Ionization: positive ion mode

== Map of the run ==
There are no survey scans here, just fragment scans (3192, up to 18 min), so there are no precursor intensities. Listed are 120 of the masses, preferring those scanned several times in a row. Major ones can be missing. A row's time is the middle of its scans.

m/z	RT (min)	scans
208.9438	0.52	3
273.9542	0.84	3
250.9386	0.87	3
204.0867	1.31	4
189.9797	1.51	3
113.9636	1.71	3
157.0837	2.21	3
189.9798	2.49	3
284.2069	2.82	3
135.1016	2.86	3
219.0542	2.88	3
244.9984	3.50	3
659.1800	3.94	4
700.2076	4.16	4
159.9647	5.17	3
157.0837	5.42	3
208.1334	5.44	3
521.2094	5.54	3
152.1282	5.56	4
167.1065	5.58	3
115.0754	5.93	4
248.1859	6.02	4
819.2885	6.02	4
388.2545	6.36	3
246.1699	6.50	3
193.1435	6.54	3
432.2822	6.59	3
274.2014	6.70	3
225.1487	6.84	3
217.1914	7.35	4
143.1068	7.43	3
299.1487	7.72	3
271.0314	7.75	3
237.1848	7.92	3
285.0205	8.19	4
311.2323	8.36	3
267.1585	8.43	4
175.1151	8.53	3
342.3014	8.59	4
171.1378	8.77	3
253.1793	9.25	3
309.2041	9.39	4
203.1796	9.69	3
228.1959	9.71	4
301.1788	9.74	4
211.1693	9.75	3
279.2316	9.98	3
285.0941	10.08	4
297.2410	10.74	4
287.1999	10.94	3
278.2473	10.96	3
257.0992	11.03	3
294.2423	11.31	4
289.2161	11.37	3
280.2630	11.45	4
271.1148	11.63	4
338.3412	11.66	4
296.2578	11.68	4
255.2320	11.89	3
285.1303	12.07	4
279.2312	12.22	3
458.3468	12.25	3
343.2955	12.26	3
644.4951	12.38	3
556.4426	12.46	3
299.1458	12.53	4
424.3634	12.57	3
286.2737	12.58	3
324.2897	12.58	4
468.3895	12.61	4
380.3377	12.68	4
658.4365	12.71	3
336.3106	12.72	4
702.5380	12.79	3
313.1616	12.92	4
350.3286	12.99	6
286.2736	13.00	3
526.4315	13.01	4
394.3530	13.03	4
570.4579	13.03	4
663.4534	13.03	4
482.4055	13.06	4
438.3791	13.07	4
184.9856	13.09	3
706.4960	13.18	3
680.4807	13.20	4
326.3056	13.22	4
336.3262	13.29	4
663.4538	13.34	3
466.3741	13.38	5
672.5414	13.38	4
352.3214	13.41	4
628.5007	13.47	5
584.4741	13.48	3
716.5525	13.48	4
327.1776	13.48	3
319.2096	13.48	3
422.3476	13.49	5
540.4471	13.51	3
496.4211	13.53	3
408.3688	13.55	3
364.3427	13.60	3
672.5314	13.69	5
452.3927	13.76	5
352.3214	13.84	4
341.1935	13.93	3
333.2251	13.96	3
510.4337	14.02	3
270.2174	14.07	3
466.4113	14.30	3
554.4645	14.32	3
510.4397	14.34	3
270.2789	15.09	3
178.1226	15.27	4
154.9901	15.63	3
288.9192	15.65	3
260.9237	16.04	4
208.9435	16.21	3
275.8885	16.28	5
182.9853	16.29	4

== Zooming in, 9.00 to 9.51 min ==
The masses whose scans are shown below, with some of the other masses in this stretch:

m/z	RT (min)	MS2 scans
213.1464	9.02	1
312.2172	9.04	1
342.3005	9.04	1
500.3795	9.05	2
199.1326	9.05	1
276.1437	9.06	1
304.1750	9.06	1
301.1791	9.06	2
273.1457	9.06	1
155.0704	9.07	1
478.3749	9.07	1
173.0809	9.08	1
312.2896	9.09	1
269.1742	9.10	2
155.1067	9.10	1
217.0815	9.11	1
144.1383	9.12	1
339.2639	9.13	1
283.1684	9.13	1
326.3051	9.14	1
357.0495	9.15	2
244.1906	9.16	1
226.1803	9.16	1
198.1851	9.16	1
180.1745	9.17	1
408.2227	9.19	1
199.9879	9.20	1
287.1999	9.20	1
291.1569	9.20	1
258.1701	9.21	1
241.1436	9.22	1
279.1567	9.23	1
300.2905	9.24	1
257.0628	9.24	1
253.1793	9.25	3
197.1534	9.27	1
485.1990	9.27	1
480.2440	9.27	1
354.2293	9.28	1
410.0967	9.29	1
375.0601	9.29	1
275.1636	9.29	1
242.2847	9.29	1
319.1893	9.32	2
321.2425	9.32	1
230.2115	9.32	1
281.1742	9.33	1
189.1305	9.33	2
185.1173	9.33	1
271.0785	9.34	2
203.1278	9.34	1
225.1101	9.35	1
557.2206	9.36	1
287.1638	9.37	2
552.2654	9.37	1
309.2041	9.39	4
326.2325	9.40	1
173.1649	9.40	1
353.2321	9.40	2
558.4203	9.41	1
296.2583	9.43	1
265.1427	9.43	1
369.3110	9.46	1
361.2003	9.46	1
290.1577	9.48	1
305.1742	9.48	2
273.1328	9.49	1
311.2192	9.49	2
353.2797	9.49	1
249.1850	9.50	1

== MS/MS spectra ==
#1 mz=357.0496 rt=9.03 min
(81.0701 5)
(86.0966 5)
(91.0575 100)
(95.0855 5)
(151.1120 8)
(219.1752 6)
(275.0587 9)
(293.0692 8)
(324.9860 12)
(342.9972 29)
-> By mass alone: 151.1120 C10H15O+, 86.0966 C5H12N+, 81.0701 C6H9+. Ranked ion formulas (unconfirmed): C12H13N4O7S+ 0.11; C15H18ClN2O2S2+ 0.09. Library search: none.

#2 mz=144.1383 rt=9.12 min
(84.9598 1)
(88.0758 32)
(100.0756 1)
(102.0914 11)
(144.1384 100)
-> Precursor loses C3H6 to 102.0914, C4H8 to 88.0758. [M+H]+ of C8H17NO; best candidate, uncertain: Octanamide, CCCCCCCC(N)=O. Estimated probability 0.66. Likely class: Fatty Acyls.
Candidates for C8H17NO [M+H]+, with the chance of each: Octanamide, CCCCCCCC(N)=O 0.66 | none of these 0.34

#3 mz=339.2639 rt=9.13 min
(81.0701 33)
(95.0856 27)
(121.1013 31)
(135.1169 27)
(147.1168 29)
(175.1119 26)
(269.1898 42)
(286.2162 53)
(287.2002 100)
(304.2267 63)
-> Precursor loses H2O + NH3 to 304.2267. By mass alone: 147.1168 C11H15+, 135.1169 C10H15+, 121.1013 C9H13+, 95.0856 C7H11+, 81.0701 C6H9+. Ranked ion formulas (unconfirmed): C19H35N2O3+ 0.85. If right, neutral C19H34N2O3, [M+H]+. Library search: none.

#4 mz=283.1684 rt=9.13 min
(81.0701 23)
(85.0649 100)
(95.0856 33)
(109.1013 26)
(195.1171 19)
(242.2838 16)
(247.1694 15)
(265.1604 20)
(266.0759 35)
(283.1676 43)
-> Tentative composition C19H23O2+. Estimated probability 0.86.

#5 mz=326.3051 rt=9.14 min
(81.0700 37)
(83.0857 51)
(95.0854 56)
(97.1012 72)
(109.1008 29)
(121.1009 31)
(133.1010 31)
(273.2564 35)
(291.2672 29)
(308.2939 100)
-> Composition C20H40NO2+; not identified further. Estimated probability 0.98.

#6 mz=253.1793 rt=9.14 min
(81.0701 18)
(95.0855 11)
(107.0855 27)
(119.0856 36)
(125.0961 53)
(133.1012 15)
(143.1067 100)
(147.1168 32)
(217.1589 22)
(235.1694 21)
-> Likely formula C15H24O3 ([M+H]+, ion C15H25O3+). Estimated probability 0.78.

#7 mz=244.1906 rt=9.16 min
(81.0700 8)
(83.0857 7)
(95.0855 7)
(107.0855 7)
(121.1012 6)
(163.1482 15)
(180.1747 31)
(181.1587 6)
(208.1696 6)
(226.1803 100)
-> Likely formula C13H25NO3 ([M+H]+, ion C13H26NO3+). Estimated probability 0.99. Likely class: Fatty Acyls.
Candidates for C13H25NO3 [M+H]+, with the chance of each: 13-amino-13-oxotridecanoic acid, NC(=O)CCCCCCCCCCCC(=O)O (in silico) 0.21 | none of these 0.79

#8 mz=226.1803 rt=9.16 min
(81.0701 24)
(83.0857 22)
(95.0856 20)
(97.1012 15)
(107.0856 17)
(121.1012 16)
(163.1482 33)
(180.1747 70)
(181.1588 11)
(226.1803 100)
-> Elutes with scan 7, and together they fit one molecule, C13H25NO3, as [M+H]+ there and [M+H-H2O]+ here. That would make the ion C13H24NO2+.

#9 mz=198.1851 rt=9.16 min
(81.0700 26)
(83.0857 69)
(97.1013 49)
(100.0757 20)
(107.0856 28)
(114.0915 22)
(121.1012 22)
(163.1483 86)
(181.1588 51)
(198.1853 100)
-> Level 3: related to the [M+H-H2O]+ ion of 3-hydroxylauric acid, CCCCCCCCCC(O)CC(=O)O, with +HN -O (-0.9840 Da). 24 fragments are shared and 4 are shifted. Ion formula C12H24NO+. Likely change: O replaced by NH (such as acid to amide). The link is tentative.

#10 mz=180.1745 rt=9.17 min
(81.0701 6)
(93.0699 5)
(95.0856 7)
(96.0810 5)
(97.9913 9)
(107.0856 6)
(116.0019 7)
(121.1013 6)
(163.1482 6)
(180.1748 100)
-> Precursor loses NH3 to 163.1482, C3H9N to 121.1013. Composition C12H22N+; not identified further. May be an in-source fragment. Estimated probability 0.99.

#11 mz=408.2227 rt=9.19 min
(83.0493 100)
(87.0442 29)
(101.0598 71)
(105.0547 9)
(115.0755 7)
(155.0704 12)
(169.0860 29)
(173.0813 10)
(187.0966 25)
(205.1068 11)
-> Likely formula C18H30O9 ([M+NH4]+, ion C18H34NO9+). Estimated probability 0.97. Likely class: Carboxylic acids and derivatives.

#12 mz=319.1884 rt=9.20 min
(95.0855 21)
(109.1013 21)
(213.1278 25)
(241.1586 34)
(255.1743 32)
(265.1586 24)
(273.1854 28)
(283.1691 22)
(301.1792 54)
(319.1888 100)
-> Precursor loses H2O to 301.1792. Tentative composition C17H28NaO4+. This ion alone may not settle the call. Estimated probability 0.88.

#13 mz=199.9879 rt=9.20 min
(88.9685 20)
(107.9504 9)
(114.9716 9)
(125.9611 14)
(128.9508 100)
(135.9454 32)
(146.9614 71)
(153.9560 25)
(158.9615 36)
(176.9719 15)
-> Reads as inorganic or metal-containing ion. Estimated probability 0.80.

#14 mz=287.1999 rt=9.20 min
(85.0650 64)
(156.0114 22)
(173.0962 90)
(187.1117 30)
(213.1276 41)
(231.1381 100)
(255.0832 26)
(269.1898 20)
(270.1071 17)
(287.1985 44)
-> Composition C19H27O2+; not identified further. Estimated probability 1.00.

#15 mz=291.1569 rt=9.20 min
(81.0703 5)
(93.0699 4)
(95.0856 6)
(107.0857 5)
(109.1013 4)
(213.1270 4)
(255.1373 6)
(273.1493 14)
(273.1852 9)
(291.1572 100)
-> Tentative composition C15H24NaO4+. Estimated probability 0.60.

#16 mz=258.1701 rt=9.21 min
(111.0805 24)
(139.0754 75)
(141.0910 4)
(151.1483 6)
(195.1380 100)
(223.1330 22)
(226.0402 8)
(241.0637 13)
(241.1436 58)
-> Composition C13H24NO4+; not identified further. Estimated probability 1.00.

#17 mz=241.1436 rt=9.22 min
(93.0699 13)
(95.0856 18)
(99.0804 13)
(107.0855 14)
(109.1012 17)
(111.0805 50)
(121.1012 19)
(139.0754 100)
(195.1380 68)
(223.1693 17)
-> Composition C13H21O4+; not identified further. Estimated probability 0.99.

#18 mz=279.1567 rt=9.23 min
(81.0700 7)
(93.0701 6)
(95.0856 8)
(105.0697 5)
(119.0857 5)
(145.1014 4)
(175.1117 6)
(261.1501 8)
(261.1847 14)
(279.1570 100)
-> Composition C14H24NaO4+; not identified further. This ion alone may not settle the call. Estimated probability 0.94.

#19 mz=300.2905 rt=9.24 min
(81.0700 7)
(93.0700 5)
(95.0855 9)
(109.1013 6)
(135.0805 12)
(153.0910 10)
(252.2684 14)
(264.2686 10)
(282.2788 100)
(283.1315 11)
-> Likely formula C18H37NO2 ([M+H]+, ion C18H38NO2+). Estimated probability 0.99.

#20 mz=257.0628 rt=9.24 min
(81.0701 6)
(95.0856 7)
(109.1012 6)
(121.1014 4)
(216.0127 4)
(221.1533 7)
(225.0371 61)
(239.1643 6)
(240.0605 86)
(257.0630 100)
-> Precursor loses CH4O to 225.0371. Ranked ion formulas (unconfirmed): C15H13O2S+ 0.71. If right, neutral C15H12O2S, [M+H]+. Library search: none.

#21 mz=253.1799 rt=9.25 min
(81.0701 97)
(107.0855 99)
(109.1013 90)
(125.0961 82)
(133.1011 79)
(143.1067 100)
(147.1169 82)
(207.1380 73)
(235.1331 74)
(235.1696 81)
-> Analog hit: 5-hydroxyculmorin | CC1(C)C(O)CCC2(C)C3C(O)CC2(C)C(O)C31 | [M+H-H2O]+ | delta +15.9949 | +O. (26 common, 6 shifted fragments) Ion formula C15H25O3+. The formula is firmer than the structure.

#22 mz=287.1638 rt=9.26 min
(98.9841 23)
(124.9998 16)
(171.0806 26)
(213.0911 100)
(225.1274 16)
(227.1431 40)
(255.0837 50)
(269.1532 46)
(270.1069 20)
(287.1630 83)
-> Composition C18H23O3+; not identified further. Estimated probability 0.97.

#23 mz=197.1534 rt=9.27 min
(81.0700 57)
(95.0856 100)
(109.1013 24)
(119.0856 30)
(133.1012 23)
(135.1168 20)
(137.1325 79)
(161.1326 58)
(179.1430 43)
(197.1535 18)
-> Level 3: related to the [M+H-H2O]+ ion of 3-hydroxy-4-decenoic acid, CCCCCC=CC(O)CC(=O)O, with +C2H4 (+28.0313 Da). (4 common, 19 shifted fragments) Ion formula C12H21O2+. Suggests C2H4 more (chain two carbons longer, or two methyls). The scaffold is a hypothesis.

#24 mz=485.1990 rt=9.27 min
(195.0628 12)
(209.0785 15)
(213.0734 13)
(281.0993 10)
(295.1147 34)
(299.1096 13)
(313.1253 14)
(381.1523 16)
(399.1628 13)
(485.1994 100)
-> Likely formula C21H34O11 ([M+Na]+, ion C21H34NaO11+). Estimated probability 1.00.
Candidates for C21H34O11 [M+Na]+, with the chance of each: COC(=O)CC(C)OC(=O)CC(C)OC(=O)CC(C)OC(=O)CC(C)OC(=O)CC(C)O (in silico) 0.20 | none of these 0.80

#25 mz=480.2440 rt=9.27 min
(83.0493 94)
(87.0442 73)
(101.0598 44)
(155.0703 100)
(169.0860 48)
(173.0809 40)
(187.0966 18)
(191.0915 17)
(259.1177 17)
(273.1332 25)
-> Comes out with scan 24, and together they fit one molecule, C21H34O11, as [M+Na]+ there and [M+NH4]+ here. So this ion is probably C21H38NO11+.

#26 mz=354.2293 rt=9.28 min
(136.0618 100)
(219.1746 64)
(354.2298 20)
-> Likely formula C20H27N5O ([M+H]+, ion C20H28N5O+). Estimated probability 0.86. Likely class: Imidazopyrimidines.

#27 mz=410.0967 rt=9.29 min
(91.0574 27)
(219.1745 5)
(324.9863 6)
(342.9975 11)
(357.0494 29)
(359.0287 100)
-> Reads as siloxane background ion. Estimated probability 0.95.

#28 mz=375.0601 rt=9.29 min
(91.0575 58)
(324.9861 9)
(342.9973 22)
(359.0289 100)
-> Reads as siloxane background ion. Estimated probability 0.95.

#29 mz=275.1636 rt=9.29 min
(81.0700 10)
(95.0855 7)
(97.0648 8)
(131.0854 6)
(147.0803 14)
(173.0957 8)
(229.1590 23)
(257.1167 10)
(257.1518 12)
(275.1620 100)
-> Precursor loses CH2O2 to 229.1590. By mass alone: 131.0854 C10H11+, 95.0855 C7H11+, 81.0700 C6H9+. No confident formula. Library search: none.

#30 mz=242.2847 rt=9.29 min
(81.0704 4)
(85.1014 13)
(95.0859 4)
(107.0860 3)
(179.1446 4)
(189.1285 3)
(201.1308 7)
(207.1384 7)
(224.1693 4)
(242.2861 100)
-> By mass alone: 85.1014 C6H13+. No confident formula. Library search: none.

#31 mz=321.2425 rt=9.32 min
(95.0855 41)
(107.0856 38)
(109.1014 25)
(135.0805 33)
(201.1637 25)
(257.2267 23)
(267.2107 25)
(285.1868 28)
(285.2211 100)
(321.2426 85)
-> Tentative composition C20H33O3+. Estimated probability 0.80.

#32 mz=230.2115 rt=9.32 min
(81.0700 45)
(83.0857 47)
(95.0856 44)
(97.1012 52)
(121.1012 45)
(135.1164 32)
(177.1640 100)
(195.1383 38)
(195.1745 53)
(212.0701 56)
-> Precursor loses H2O + NH3 to 195.1745. Likely formula C13H27NO2 ([M+H]+, ion C13H28NO2+). Estimated probability 0.74.
Candidates for C13H27NO2 [M+H]+, with the chance of each: NC(=O)CCCCCCCCCCCCO (in silico) 0.07 | 13-amino-tridecanoic acid, NCCCCCCCCCCCCC(=O)O 0.05 | 12-aminotridecanoic acid, CC(N)CCCCCCCCCCC(=O)O 0.05 | none of these 0.83

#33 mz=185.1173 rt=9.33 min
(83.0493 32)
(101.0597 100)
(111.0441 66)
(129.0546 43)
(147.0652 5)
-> Composition C10H17O3+; not identified further. Estimated probability 1.00.

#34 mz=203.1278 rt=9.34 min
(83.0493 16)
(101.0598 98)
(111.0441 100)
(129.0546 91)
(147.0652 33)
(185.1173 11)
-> Precursor loses H2O to 185.1173, C4H8 to 147.0652. [M+H]+ of C10H18O4; best candidate, uncertain: 6-butoxy-6-oxohexanoic acid, CCCCOC(=O)CCCCC(=O)O. Estimated probability 0.57.
Candidates for C10H18O4 [M+H]+, with the chance of each: 6-butoxy-6-oxohexanoic acid, CCCCOC(=O)CCCCC(=O)O 0.57 | none of these 0.43

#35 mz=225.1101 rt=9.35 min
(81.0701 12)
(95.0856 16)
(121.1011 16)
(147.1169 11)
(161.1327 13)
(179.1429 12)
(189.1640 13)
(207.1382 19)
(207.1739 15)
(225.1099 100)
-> Comes out with scan 34, and the two masses fit one molecule, C10H18O4, as [M+H]+ there and [M+Na]+ here. So this ion is probably C10H18NaO4+.

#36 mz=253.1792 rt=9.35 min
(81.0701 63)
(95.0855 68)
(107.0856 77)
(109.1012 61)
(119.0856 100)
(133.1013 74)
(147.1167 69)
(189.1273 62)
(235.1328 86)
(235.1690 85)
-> Composition C15H25O3+; not identified further. Estimated probability 1.00.

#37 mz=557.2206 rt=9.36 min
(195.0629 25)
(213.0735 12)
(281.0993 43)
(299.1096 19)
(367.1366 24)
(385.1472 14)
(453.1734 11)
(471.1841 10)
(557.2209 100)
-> Likely CC(O)CC(=O)OC(C)CC(=O)OC(C)CC(=O)OC(C)CC(=O)OC(C)CC(=O)OC(C)CC(=O)O (C24H38O13, [M+Na]+). Estimated probability 0.79. Likely class: Carboxylic acids and derivatives.
Candidates for C24H38O13 [M+Na]+, with the chance of each: CC(O)CC(=O)OC(C)CC(=O)OC(C)CC(=O)OC(C)CC(=O)OC(C)CC(=O)OC(C)CC(=O)O 0.79 | none of these 0.21

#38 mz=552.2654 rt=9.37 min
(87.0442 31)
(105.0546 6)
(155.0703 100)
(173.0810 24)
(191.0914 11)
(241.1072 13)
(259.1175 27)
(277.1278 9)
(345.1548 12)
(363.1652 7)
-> Appears at about the same time as scan 37, and the two masses fit one molecule, C24H38O13, as [M+Na]+ there and [M+NH4]+ here. Likely CC(O)CC(=O)OC(C)CC(=O)OC(C)CC(=O)OC(C)CC(=O)OC(C)CC(=O)OC(C)CC(=O)O (C24H38O13, [M+NH4]+). Estimated probability 0.76. Likely class: Carboxylic acids and derivatives.
Candidates for C24H38O13 [M+NH4]+, with the chance of each: CC(O)CC(=O)OC(C)CC(=O)OC(C)CC(=O)OC(C)CC(=O)OC(C)CC(=O)OC(C)CC(=O)O 0.76 | none of these 0.24

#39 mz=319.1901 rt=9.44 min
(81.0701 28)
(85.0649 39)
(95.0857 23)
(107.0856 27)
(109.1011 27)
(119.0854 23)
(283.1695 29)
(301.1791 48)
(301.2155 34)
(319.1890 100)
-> Composition C19H27O4+; not identified further. Estimated probability 0.99.

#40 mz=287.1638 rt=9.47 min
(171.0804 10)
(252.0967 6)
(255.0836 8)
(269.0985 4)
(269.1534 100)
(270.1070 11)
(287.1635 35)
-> Composition C18H23O3+; not identified further. Estimated probability 1.00.

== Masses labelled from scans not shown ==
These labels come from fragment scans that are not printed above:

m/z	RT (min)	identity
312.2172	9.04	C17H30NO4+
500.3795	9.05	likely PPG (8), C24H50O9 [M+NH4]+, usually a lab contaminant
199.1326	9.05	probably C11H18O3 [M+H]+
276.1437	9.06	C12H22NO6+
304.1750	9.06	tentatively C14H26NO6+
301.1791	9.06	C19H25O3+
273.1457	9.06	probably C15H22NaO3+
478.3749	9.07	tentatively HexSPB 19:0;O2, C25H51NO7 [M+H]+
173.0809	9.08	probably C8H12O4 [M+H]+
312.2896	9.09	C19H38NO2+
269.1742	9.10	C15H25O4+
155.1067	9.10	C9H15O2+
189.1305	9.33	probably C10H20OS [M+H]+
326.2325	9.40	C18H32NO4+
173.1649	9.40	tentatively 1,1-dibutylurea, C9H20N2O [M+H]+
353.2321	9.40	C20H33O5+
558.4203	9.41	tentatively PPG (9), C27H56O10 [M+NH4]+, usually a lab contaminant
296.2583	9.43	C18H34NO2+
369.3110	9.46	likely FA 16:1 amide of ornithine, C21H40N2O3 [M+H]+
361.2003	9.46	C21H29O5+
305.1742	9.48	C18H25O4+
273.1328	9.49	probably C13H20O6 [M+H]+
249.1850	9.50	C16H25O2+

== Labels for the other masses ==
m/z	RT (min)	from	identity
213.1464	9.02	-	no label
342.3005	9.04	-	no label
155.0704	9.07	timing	probably [M+H-H2O]+ of the molecule that gives 173.0809 (C8H12O4)
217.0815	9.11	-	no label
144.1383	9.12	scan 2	tentatively Octanamide, C8H17NO [M+H]+
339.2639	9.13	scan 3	no label
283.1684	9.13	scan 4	tentatively C19H23O2+
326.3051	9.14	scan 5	C20H40NO2+
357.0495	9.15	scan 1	no label
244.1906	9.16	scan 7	probably C13H25NO3 [M+H]+
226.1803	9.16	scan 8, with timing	probably [M+H-H2O]+ of the molecule that gives 244.1906 (C13H25NO3)
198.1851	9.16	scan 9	C12H24NO+
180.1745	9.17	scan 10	C12H22N+
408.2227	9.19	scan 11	probably C18H30O9 [M+NH4]+
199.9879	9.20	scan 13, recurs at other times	probably an inorganic or metal-containing ion (perhaps background, or a peak's tail)
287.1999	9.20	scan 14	C19H27O2+
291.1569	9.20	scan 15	tentatively C15H24NaO4+
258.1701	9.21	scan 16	C13H24NO4+
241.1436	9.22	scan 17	C13H21O4+
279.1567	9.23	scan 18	probably C14H24NaO4+
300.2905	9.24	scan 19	probably C18H37NO2 [M+H]+
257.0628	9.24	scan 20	no label
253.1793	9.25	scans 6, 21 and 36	probably C15H24O3 [M+H]+
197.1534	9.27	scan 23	C12H21O2+
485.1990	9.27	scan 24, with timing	probably [M+Na]+ of the molecule that gives 480.2440 (C21H34O11)
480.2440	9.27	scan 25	probably C21H34O11 [M+NH4]+
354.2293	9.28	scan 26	probably C20H27N5O [M+H]+
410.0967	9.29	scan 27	probably a siloxane background ion
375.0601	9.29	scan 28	probably a siloxane background ion
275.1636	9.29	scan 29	no label
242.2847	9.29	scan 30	no label
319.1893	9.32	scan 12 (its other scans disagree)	tentatively C17H28NaO4+
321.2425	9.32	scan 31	tentatively C20H33O3+
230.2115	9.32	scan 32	probably C13H27NO2 [M+H]+
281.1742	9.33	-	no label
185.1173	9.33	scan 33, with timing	probably [M+H-H2O]+ of the molecule that gives 203.1278 (tentatively 6-butoxy-6-oxohexanoic acid), usually a lab contaminant
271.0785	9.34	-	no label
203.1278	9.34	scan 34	tentatively 6-butoxy-6-oxohexanoic acid, C10H18O4 [M+H]+, usually a lab contaminant
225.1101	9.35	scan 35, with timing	probably [M+Na]+ of the molecule that gives 203.1278 (tentatively 6-butoxy-6-oxohexanoic acid), usually a lab contaminant
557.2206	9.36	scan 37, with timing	probably [M+Na]+ of the molecule that gives 552.2654 (C24H38O13), usually a lab contaminant
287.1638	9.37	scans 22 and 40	C18H23O3+
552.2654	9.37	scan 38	likely CC(O)CC(=O)OC(C)CC(=O)OC(C)CC(=O)OC(C)CC(=O)OC(C)CC(=O)OC(C)CC(=O)O, C24H38O13 [M+NH4]+, usually a lab contaminant
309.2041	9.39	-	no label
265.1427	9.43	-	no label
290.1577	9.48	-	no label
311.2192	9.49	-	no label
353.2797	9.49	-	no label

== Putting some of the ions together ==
- At 9.08 min, 2 masses probably come from one molecule, C8H12O4: 173.0809 [M+H]+ and 155.0704 [M+H-H2O]+.
- At 9.16 min, 2 masses probably come from one molecule, C13H25NO3: 244.1906 [M+H]+ and 226.1803 [M+H-H2O]+.
- At 9.27 min, 2 masses probably come from one molecule, C21H34O11: 480.2440 [M+NH4]+ and 485.1990 [M+Na]+.
- At 9.34 min, 3 masses probably come from one molecule, tentatively 6-butoxy-6-oxohexanoic acid (C10H18O4), usually a lab contaminant: 203.1278 [M+H]+, 225.1101 [M+Na]+ and 185.1173 [M+H-H2O]+.
- At 9.37 min, 2 masses probably come from one molecule, likely CC(O)CC(=O)OC(C)CC(=O)OC(C)CC(=O)OC(C)CC(=O)OC(C)CC(=O)OC(C)CC(=O)O (C24H38O13), usually a lab contaminant: 552.2654 [M+NH4]+ and 557.2206 [M+Na]+.